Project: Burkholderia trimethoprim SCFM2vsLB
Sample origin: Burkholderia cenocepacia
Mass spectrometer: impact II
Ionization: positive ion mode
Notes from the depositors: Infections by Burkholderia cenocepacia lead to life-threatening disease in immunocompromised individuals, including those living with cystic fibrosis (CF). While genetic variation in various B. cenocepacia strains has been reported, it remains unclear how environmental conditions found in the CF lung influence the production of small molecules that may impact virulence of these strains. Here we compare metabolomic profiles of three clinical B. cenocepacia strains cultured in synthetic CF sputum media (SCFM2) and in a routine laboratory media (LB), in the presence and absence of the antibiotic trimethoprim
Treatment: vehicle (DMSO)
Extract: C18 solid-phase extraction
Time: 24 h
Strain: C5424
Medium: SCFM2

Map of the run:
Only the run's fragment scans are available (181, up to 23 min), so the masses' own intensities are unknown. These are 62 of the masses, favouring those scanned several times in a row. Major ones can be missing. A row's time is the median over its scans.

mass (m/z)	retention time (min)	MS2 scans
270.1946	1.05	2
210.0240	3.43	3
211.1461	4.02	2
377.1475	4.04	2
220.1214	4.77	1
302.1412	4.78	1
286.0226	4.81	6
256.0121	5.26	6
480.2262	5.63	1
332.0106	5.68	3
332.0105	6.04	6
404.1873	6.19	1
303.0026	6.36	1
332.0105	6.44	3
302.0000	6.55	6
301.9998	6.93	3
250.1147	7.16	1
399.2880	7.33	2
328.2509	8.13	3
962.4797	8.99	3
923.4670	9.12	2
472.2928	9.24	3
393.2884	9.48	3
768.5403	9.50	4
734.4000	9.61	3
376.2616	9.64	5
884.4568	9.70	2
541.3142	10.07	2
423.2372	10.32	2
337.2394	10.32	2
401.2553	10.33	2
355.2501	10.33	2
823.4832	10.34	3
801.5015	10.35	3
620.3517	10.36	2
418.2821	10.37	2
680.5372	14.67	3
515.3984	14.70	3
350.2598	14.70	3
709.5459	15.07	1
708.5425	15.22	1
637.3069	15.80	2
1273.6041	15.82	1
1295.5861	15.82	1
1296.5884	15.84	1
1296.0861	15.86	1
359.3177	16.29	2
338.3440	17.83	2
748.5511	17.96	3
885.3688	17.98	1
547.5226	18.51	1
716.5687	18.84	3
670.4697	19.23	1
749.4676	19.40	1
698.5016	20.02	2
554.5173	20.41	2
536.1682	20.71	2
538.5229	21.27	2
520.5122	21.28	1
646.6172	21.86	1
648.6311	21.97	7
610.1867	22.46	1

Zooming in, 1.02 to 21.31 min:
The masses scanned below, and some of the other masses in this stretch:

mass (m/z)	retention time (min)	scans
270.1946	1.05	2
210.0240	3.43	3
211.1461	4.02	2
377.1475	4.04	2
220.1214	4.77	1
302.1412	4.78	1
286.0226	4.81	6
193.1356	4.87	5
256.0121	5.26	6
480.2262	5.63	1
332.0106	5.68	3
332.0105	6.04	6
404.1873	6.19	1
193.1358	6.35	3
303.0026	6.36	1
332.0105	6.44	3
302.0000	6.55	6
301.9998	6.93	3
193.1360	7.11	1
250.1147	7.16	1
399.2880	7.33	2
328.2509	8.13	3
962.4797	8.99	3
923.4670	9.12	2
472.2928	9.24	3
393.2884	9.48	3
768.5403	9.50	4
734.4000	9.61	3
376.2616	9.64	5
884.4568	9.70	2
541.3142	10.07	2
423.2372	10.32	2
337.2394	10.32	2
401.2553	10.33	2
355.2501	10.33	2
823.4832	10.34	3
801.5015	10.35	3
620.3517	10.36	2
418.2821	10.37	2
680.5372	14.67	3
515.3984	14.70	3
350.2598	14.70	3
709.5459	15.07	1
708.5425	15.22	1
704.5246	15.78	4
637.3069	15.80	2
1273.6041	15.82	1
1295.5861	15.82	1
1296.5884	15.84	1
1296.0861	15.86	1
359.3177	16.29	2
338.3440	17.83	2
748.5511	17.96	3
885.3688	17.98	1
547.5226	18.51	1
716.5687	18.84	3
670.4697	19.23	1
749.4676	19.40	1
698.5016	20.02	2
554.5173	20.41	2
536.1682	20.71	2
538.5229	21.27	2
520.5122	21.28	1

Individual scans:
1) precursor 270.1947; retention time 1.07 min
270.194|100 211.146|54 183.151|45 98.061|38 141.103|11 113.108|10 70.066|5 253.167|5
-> Ion C12H24N5O2+, likely [M+H]+ of C12H23N5O2; structure open. Estimated probability 0.97. Class: Carboxylic acids and derivatives.
Peaks:
- 270.194: C12H24N5O2+ (precursor)
- 253.167: C12H21N4O2+
- 211.146: C11H19N2O2+
- 183.151: C10H19N2O+
- 141.103: C7H13N2O+
- 113.108: C6H13N2+
- 98.061: C5H8NO+
- 70.066: C4H8N+
Chance of each structure for C12H23N5O2 [M+H]+:
- cyclo(L-Leu-Arg), CC(C)CC1NC(=O)C(CCCNC(=N)N)NC1=O, p=0.44
- CCC(C)C1NC(=O)C(CCCNC(=N)N)NC1=O (in silico), p=0.07
- something else, p=0.49

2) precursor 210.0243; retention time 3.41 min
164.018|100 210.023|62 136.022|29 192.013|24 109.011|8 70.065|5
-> Ion C9H8NO3S+, likely [M+H]+ of C9H7NO3S; structure open. A better scan would help confirm this. Estimated probability 0.93.
Peaks:
- 210.023: C9H8NO3S+ (precursor)
- 192.013: C9H6NO2S+
- 164.018: C8H6NOS+
- 136.022: C7H6NS+
- 109.011: C6H5S+
Chance of each structure for C9H7NO3S [M+H]+:
- 2-(2-oxo-1,3-benzothiazol-3-yl)acetic acid, O=C(O)Cn1c(=O)sc2ccccc21, p=0.16
- 2-(2-thiophen-2-yl-1,3-oxazol-4-yl)acetic acid, O=C(O)Cc1coc(-c2cccs2)n1, p=0.08
- something else, p=0.76

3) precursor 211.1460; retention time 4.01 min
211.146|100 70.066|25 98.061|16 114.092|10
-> [M+H]+ of C11H18N2O2: Cyclo(proline-leucine), CC(C)CC1NC(=O)C2CCCN2C1=O, or an isomer much like it. Estimated probability 0.93. Class: Carboxylic acids and derivatives.
Peaks:
- 211.146: C11H19N2O2+ (precursor)
- 114.092: C6H12NO+
- 98.061: C5H8NO+
- 70.066: C4H8N+

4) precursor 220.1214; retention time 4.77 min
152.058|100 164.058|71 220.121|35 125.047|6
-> Ion C10H14N5O+, likely [M+H]+ of C10H13N5O; structure open. Estimated probability 0.99.
Peaks:
- 220.121: C10H14N5O+ (precursor)
- 164.058: C6H6N5O+
- 152.058: C5H6N5O+
- 125.047: C4H5N4O+
Chance of each structure for C10H13N5O [M+H]+:
- 8-oxo-isopentenyladenine, CC(C)=CCNc1ncnc2[nH]c(=O)[nH]c12, p=0.42
- 6-(3-methylbut-2-enylimino)-3,5-dihydropurin-2-one, CC(C)=CCN=C1NC(=O)NC2=NC=NC21, p=0.18
- something else, p=0.40

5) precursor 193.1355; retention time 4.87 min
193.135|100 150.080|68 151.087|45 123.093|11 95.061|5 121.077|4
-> Ion C11H17N2O+, likely [M+H]+ of C11H16N2O; structure open. Estimated probability 0.97.
Peaks:
- 193.135: C11H17N2O+ (precursor)
- 151.087: C8H11N2O+
- 123.093: C7H11N2+
- 121.077: C7H9N2+
- 95.061: C5H7N2+
Chance of each structure for C11H16N2O [M+H]+:
- Le-pyrrolopyrazine B, CC(C)Cc1ncc2n(c1=O)CCC2, p=0.50
- something else, p=0.50

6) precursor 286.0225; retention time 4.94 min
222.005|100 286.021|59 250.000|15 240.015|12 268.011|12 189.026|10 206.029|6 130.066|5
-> Ion C11H12NO4S2+, likely [M+H]+ of C11H11NO4S2; structure open. A better scan would help confirm this. Estimated probability 0.74.
Peaks:
- 286.021: C11H12NO4S2+ (precursor)
- 268.011: C11H10NO3S2+
- 250.000: C11H8NO2S2+
- 240.015: C10H10NO2S2+
- 222.005: C10H8NOS2+
- 130.066: C9H8N+
Chance of each structure for C11H11NO4S2 [M+H]+:
- O=C(O)CC(C(=O)O)c1ccc2c(c1)NC(S)S2, p=0.08
- 2-(2-sulfanyl-3H-1,3-benzothiazol-2-yl)butanedioic acid, O=C(O)CC(C(=O)O)C1(S)Nc2ccccc2S1, p=0.03
- something else, p=0.89

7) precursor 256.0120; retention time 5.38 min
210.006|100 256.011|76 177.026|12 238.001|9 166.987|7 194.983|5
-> [M+H]+ of C10H9NO3S2; a weak lead is 2-[(6-methoxy-1,3-benzothiazol-2-yl)sulfanyl]acetic acid, COc1ccc2nc(SCC(=O)O)sc2c1 or something close to it. Estimated probability 0.51.
Peaks:
- 256.011: C10H10NO3S2+ (precursor)
- 238.001: C10H8NO2S2+
- 210.006: C9H8NOS2+
Chance of each structure for C10H9NO3S2 [M+H]+:
- 2-[(6-methoxy-1,3-benzothiazol-2-yl)sulfanyl]acetic acid, COc1ccc2nc(SCC(=O)O)sc2c1, p=0.44
- 2-[(5-methoxy-1,3-benzothiazol-2-yl)sulfanyl]acetic acid, COc1ccc2sc(SCC(=O)O)nc2c1, p=0.10
- something else, p=0.46

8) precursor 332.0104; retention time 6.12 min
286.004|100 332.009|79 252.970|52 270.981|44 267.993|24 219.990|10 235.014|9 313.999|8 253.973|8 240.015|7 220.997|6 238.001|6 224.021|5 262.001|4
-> Ion formula probably C12H14NO4S3+. Estimated probability 0.68.
Peaks:
- 332.009: C12H14NO4S3+ (precursor)
- 313.999: C12H12NO3S3+
- 286.004: C11H12NO2S3+
- 267.993: C11H10NOS3+
- 240.015: C10H10NO2S2+

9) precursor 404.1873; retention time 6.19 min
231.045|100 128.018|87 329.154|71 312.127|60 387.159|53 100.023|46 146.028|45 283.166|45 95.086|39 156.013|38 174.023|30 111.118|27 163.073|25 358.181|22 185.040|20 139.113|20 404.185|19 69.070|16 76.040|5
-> Losses from the precursor: NH3 to 387.159, CH2O2 to 358.181, C2H5NO2 to 329.154. Small ions: 139.113 C9H15O+, 111.118 C8H15+, 95.086 C7H11+, 76.040 C2H6NO2+, 69.070 C5H9+. Ranked ion formulas (unconfirmed): C22H30NO4S+ 0.18; C17H30N3O6S+ 0.17.

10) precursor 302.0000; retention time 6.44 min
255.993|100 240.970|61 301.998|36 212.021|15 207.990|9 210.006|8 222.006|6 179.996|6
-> Reads as metal adduct ion. Estimated probability 0.57.

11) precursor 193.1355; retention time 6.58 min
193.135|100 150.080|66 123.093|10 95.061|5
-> Ion C11H17N2O+, likely [M+H]+ of C11H16N2O; structure open. Estimated probability 0.74.
Peaks:
- 193.135: C11H17N2O+ (precursor)
- 123.093: C7H11N2+
- 95.061: C5H7N2+
Chance of each structure for C11H16N2O [M+H]+:
- Le-pyrrolopyrazine B, CC(C)Cc1ncc2n(c1=O)CCC2, p=0.22
- Le-pyrrolopyrazine C, CCC(C)c1ncc2n(c1=O)CCC2, p=0.08
- something else, p=0.70

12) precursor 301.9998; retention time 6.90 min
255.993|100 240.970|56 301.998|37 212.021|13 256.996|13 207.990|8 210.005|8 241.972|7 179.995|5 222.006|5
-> Reads as metal adduct ion. Estimated probability 0.57.

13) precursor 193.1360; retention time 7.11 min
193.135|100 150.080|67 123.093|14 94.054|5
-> Ion C11H17N2O+, likely [M+H]+ of C11H16N2O; structure open. Estimated probability 0.72.
Peaks:
- 193.135: C11H17N2O+ (precursor)
- 123.093: C7H11N2+

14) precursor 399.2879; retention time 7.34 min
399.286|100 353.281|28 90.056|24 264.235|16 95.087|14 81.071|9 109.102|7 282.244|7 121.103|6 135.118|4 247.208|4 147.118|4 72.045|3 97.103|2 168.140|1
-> Ion C21H39N2O5+, likely [M+H]+ of C21H38N2O5; structure open. Estimated probability 0.77. Class: Carboxylic acids and derivatives.
Peaks:
- 399.286: C21H39N2O5+ (precursor)
- 353.281: C20H37N2O3+
- 282.244: C17H32NO2+
- 264.235: C17H30NO+
- 247.208: C17H27O+
- 147.118: C11H15+
- 135.118: C10H15+
- 109.102: C8H13+
- 97.103: C7H13+
- 95.087: C7H11+
- 90.056: C3H8NO2+
- 81.071: C6H9+
- 72.045: C3H6NO+

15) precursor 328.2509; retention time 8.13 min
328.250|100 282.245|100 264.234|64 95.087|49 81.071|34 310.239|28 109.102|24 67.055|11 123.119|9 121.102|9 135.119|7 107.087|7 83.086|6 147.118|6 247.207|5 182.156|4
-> Ion formula C18H34NO4+; adduct and structure open. Estimated probability 1.00.
Peaks:
- 328.250: C18H34NO4+ (precursor)
- 310.239: C18H32NO3+
- 282.245: C17H32NO2+
- 264.234: C17H30NO+
- 247.207: C17H27O+
- 147.118: C11H15+
- 123.119: C9H15+
- 121.102: C9H13+
- 109.102: C8H13+
- 107.087: C8H11+
- 95.087: C7H11+
- 83.086: C6H11+
- 81.071: C6H9+
- 67.055: C5H7+
Chance of each structure for C18H33NO4 [M+H]+:
- NC(CCCCCCC=CCCCCCCCC(=O)O)C(=O)O (in silico), p=0.14
- something else, p=0.86

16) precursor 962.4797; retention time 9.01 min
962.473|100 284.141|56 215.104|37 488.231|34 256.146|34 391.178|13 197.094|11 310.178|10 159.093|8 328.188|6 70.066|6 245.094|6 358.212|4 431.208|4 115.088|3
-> Ion formula C51H64N9O10+; adduct and structure open. Estimated probability 0.93.
Peaks:
- 962.473: C51H64N9O10+ (precursor)
- 159.093: C10H11N2+
- 115.088: C5H11N2O+
- 70.066: C4H8N+

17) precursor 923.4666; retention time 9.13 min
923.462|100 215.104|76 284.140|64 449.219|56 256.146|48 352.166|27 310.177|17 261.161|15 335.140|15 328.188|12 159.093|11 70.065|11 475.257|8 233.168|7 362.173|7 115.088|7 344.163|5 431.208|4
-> Small ions: 115.088 C5H11N2O+, 70.065 C4H8N+.

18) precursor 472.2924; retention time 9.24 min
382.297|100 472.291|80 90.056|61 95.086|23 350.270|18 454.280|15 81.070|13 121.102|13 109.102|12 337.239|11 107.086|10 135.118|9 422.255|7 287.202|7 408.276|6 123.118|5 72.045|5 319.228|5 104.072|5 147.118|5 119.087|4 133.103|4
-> Ion C24H42NO8+, likely [M+H]+ of C24H41NO8; structure open. Estimated probability 0.83. Class: Carboxylic acids and derivatives.
Peaks:
- 472.291: C24H42NO8+ (precursor)
- 454.280: C24H40NO7+
- 422.255: C23H36NO6+
- 408.276: C23H38NO5+
- 382.297: C22H40NO4+
- 350.270: C21H36NO3+
- 337.239: C20H33O4+
- 319.228: C20H31O3+
- 147.118: C11H15+
- 135.118: C10H15+
- 133.103: C10H13+
- 123.118: C9H15+
- 121.102: C9H13+
- 119.087: C9H11+
- 109.102: C8H13+
- 107.086: C8H11+
- 104.072: C4H10NO2+
- 95.086: C7H11+
- 90.056: C3H8NO2+
- 81.070: C6H9+
- 72.045: C3H6NO+

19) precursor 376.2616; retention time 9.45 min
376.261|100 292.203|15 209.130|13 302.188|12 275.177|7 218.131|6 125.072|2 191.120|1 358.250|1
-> Tentatively CC(C)(C)C(=O)Nc1cc(NC(=O)C(C)(C)C)cc(NC(=O)C(C)(C)C)c1 (C21H33N3O3, [M+H]+). Estimated probability 0.69. Class: Benzene and substituted derivatives.
Peaks:
- 376.261: C21H34N3O3+ (precursor)
- 358.250: C21H32N3O2+
- 302.188: C17H24N3O2+
- 275.177: C16H23N2O2+
- 209.130: C11H17N2O2+
- 191.120: C11H15N2O+
- 125.072: C6H9N2O+
Chance of each structure for C21H33N3O3 [M+H]+:
- CC(C)(C)C(=O)Nc1cc(NC(=O)C(C)(C)C)cc(NC(=O)C(C)(C)C)c1, p=0.69
- something else, p=0.31

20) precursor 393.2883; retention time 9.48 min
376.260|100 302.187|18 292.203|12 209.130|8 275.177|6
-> Tentatively CC(C)(C)C(=O)Nc1cc(NC(=O)C(C)(C)C)cc(NC(=O)C(C)(C)C)c1 (C21H33N3O3, [M+NH4]+). Estimated probability 0.65. Class: Benzene and substituted derivatives.
Peaks:
- 376.260: C21H34N3O3+
- 292.203: C16H26N3O2+
- 275.177: C16H23N2O2+
Chance of each structure for C21H33N3O3 [M+NH4]+:
- CC(C)(C)C(=O)Nc1cc(NC(=O)C(C)(C)C)cc(NC(=O)C(C)(C)C)c1, p=0.65
- N-[3,5-bis(2-methylbutanoylamino)phenyl]-2-methylbutanamide, CCC(C)C(=O)Nc1cc(NC(=O)C(C)CC)cc(NC(=O)C(C)CC)c1, p=0.05
- something else, p=0.30

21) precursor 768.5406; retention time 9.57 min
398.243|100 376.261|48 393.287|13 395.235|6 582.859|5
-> Appears at about the same time as scan 20, and together they fit one molecule, C21H33N3O3, as [M+NH4]+ there and [2M+NH4]+ here. So this ion is probably C42H70N7O6+.

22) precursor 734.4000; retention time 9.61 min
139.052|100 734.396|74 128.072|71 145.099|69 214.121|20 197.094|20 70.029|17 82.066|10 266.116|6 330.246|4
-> Small ions: 82.066 C5H8N+, 70.029 C3H4NO+.

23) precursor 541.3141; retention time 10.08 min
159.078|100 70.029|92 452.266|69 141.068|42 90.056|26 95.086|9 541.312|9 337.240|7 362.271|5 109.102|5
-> Ion formula probably C27H45N2O9+. Estimated probability 0.68.
Peaks:
- 541.312: C27H45N2O9+ (precursor)
- 452.266: C24H38NO7+
- 337.240: C20H33O4+
- 159.078: C6H11N2O3+
- 109.102: C8H13+
- 95.086: C7H11+
- 90.056: C3H8NO2+
- 70.029: C3H4NO+

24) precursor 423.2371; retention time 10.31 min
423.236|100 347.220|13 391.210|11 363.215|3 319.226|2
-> Ion C21H36NaO7+, likely [M+Na]+ of C21H36O7; structure open. Estimated probability 0.92.
Peaks:
- 423.236: C21H36NaO7+ (precursor)
- 391.210: C20H32NaO6+
- 363.215: C19H32NaO5+

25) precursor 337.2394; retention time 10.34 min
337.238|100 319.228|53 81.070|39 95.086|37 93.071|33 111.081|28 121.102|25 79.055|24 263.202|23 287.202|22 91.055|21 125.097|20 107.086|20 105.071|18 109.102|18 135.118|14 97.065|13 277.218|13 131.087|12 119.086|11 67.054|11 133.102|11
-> Ion formula C20H33O4+; adduct and structure open. Estimated probability 1.00.
Peaks:
- 337.238: C20H33O4+ (precursor)
- 319.228: C20H31O3+
- 287.202: C19H27O2+
- 277.218: C18H29O2+
- 263.202: C17H27O2+
- 135.118: C10H15+
- 133.102: C10H13+
- 131.087: C10H11+
- 125.097: C8H13O+
- 121.102: C9H13+
- 119.086: C9H11+
- 111.081: C7H11O+
- 109.102: C8H13+
- 107.086: C8H11+
- 105.071: C8H9+
- 97.065: C6H9O+
- 95.086: C7H11+
- 93.071: C7H9+
- 91.055: C7H7+
- 81.070: C6H9+
- 79.055: C6H7+
- 67.054: C5H7+

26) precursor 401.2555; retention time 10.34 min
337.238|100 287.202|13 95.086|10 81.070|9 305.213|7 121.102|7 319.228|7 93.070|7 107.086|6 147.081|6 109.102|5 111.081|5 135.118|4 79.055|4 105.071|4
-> Comes out with scan 24, and the two masses fit one molecule, C21H36O7, as [M+Na]+ there and [M+H]+ here. The ion is then C21H37O7+.
Peaks:
- 337.238: C20H33O4+
- 319.228: C20H31O3+
- 305.213: C19H29O3+
- 287.202: C19H27O2+
- 147.081: C10H11O+
- 135.118: C10H15+
- 121.102: C9H13+
- 111.081: C7H11O+
- 109.102: C8H13+
- 107.086: C8H11+
- 105.071: C8H9+
- 95.086: C7H11+
- 93.070: C7H9+
- 81.070: C6H9+
- 79.055: C6H7+

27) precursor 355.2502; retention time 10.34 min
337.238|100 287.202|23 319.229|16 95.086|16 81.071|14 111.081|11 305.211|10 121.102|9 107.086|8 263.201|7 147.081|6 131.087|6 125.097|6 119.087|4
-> Ion C20H35O5+, likely [M+H]+ of C20H34O5; structure open. Estimated probability 0.95.
Peaks:
- 337.238: C20H33O4+
- 319.229: C20H31O3+
- 305.211: C19H29O3+
- 287.202: C19H27O2+
- 263.201: C17H27O2+
- 147.081: C10H11O+
- 131.087: C10H11+
- 125.097: C8H13O+
- 121.102: C9H13+
- 119.087: C9H11+
- 111.081: C7H11O+
- 107.086: C8H11+
- 95.086: C7H11+
- 81.071: C6H9+

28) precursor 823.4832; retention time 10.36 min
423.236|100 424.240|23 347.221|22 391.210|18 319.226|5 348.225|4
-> Elutes with scan 24, and the two masses fit one molecule, C21H36O7, as [M+Na]+ there and [2M+Na]+ here. So this ion is probably C42H72NaO14+.

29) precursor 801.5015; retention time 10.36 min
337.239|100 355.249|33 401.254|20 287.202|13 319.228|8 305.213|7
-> Appears at about the same time as scan 24, and the two masses fit one molecule, C21H36O7, as [M+Na]+ there and [2M+H]+ here. That would make the ion C42H73O14+.
Peaks:
- 401.254: C21H37O7+
- 355.249: C20H35O5+
- 337.239: C20H33O4+
- 319.228: C20H31O3+
- 305.213: C19H29O3+
- 287.202: C19H27O2+

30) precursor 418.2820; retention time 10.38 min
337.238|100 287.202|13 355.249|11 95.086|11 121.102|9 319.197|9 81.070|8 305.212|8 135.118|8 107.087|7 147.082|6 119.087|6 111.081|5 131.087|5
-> Elutes with scan 24, and the two masses fit one molecule, C21H36O7, as [M+Na]+ there and [M+NH4]+ here. That would make the ion C21H40NO7+.
Peaks:
- 355.249: C20H35O5+
- 337.238: C20H33O4+
- 305.212: C19H29O3+
- 287.202: C19H27O2+
- 147.082: C10H11O+
- 135.118: C10H15+
- 131.087: C10H11+
- 121.102: C9H13+
- 119.087: C9H11+
- 111.081: C7H11O+
- 107.087: C8H11+
- 95.086: C7H11+
- 81.070: C6H9+

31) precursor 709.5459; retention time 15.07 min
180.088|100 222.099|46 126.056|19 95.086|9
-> Likely Bacteriohopanetetrol carbapseudopentose ether, CC(CCC(O)C(O)C(O)COC1C(N)C(O)C(O)C1(O)CO)C1CCC2(C)C1CCC1(C)C2CCC2C3(C)CCCC(C)(C)C3CCC21C or a close isomer (C41H73NO8, [M+H]+). Estimated probability 0.74. Class: Prenol lipids. The selected precursor is its M+1 isotope peak.

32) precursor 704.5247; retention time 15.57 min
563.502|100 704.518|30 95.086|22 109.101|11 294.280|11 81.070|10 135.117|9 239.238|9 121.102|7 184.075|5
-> Ion formula C38H75NO8P+; adduct and structure open. Estimated probability 1.00. Class: Glycerophospholipids.
Peaks:
- 704.518: C38H75NO8P+ (precursor)
- 563.502: C36H67O4+
- 294.280: C19H36NO+
- 239.238: C16H31O+
- 184.075: C12H10NO+
- 135.117: C10H15+
- 121.102: C9H13+
- 109.101: C8H13+
- 95.086: C7H11+
- 81.070: C6H9+

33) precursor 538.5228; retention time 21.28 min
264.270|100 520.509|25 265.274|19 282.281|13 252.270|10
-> [M+H]+ of Cer 18:1;O2/16:0, C34H67NO3; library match, given at the level the spectrum supports. Belongs to ceramide.
Peaks:
- 520.509: C34H66NO2+
- 282.281: C18H36NO+
- 264.270: C18H34N+
- 252.270: C17H34N+

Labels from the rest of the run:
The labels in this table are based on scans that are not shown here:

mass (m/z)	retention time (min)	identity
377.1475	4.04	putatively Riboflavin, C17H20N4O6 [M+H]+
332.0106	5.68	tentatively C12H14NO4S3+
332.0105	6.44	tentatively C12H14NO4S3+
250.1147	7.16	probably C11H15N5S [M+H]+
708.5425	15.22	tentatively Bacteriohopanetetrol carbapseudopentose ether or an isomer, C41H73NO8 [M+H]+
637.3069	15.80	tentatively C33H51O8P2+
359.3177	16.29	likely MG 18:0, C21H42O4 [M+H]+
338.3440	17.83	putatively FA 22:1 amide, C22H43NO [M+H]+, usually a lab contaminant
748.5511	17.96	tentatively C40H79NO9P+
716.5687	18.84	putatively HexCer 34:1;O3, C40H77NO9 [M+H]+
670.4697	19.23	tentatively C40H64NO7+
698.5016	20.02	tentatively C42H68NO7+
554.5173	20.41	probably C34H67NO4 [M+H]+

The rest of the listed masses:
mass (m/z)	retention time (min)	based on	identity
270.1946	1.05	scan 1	probably C12H23N5O2 [M+H]+
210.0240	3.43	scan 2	probably C9H7NO3S [M+H]+
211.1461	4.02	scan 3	Cyclo(proline-leucine) or an isomer, C11H18N2O2 [M+H]+
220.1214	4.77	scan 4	probably C10H13N5O [M+H]+
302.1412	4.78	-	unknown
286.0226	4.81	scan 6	probably C11H11NO4S2 [M+H]+
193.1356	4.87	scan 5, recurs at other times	probably C11H16N2O [M+H]+ (perhaps background, or a peak's tail)
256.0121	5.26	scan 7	tentatively 2-[(6-methoxy-1,3-benzothiazol-2-yl)sulfanyl]acetic acid or an isomer, C10H9NO3S2 [M+H]+
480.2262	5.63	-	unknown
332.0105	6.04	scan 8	tentatively C12H14NO4S3+
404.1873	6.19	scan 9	unknown
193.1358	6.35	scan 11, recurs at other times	probably C11H16N2O [M+H]+ (perhaps background, or a peak's tail)
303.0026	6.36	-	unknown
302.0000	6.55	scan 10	probably a metal adduct ion
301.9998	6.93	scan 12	probably a metal adduct ion
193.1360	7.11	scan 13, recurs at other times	probably C11H16N2O [M+H]+ (perhaps background, or a peak's tail)
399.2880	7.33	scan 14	probably C21H38N2O5 [M+H]+
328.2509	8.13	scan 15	C18H34NO4+
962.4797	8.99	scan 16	C51H64N9O10+
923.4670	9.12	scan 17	unknown
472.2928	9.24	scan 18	probably C24H41NO8 [M+H]+
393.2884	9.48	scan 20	tentatively CC(C)(C)C(=O)Nc1cc(NC(=O)C(C)(C)C)cc(NC(=O)C(C)(C)C)c1, C21H33N3O3 [M+NH4]+, usually a lab contaminant
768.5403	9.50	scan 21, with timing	probably [2M+NH4]+ of the molecule that gives 393.2884 (C21H33N3O3), usually a lab contaminant
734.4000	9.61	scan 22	unknown
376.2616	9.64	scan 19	tentatively CC(C)(C)C(=O)Nc1cc(NC(=O)C(C)(C)C)cc(NC(=O)C(C)(C)C)c1, C21H33N3O3 [M+H]+, usually a lab contaminant
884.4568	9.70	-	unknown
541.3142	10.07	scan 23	tentatively C27H45N2O9+
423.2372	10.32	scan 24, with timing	probably [M+Na]+ of the molecule that gives 401.2553 (C21H36O7)
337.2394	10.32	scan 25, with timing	probably [M+H-H2O]+ of the molecule that gives 355.2501 (C20H34O5)
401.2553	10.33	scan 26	probably C21H36O7 [M+H]+
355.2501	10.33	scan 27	probably C20H34O5 [M+H]+
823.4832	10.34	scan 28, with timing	probably [2M+Na]+ of the molecule that gives 401.2553 (C21H36O7)
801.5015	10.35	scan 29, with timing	probably [2M+H]+ of the molecule that gives 401.2553 (C21H36O7)
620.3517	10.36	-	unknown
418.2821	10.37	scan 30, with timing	probably [M+NH4]+ of the molecule that gives 401.2553 (C21H36O7)
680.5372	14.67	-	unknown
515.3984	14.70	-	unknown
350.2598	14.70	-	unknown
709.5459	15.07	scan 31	perhaps an isotope peak of C41H74NO8+
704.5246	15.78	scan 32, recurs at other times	C38H75NO8P+ (perhaps background, or a peak's tail)
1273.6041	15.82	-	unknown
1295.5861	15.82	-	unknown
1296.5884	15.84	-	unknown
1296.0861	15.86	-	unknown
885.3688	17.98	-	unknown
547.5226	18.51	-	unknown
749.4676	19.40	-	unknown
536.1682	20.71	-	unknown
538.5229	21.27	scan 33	putatively Cer 18:1;O2/16:0, C34H67NO3 [M+H]+
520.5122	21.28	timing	probably [M+H-H2O]+ of the molecule that gives 538.5229 (putatively Cer 18:1;O2/16:0)

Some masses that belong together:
- At 9.48 min, 2 masses probably come from one molecule, tentatively CC(C)(C)C(=O)Nc1cc(NC(=O)C(C)(C)C)cc(NC(=O)C(C)(C)C)c1 (C21H33N3O3), usually a lab contaminant: 393.2884 [M+NH4]+ and 768.5403 [2M+NH4]+.
- At 10.33 min, 5 masses probably come from one molecule, C21H36O7: 401.2553 [M+H]+, 423.2372 [M+Na]+, 418.2821 [M+NH4]+, 801.5015 [2M+H]+ and 823.4832 [2M+Na]+.
- At 10.33 min, 2 masses probably come from one molecule, C20H34O5: 355.2501 [M+H]+ and 337.2394 [M+H-H2O]+.
- At 21.27 min, 2 masses probably come from one molecule, putatively Cer 18:1;O2/16:0 (C34H67NO3): 538.5229 [M+H]+ and 520.5122 [M+H-H2O]+.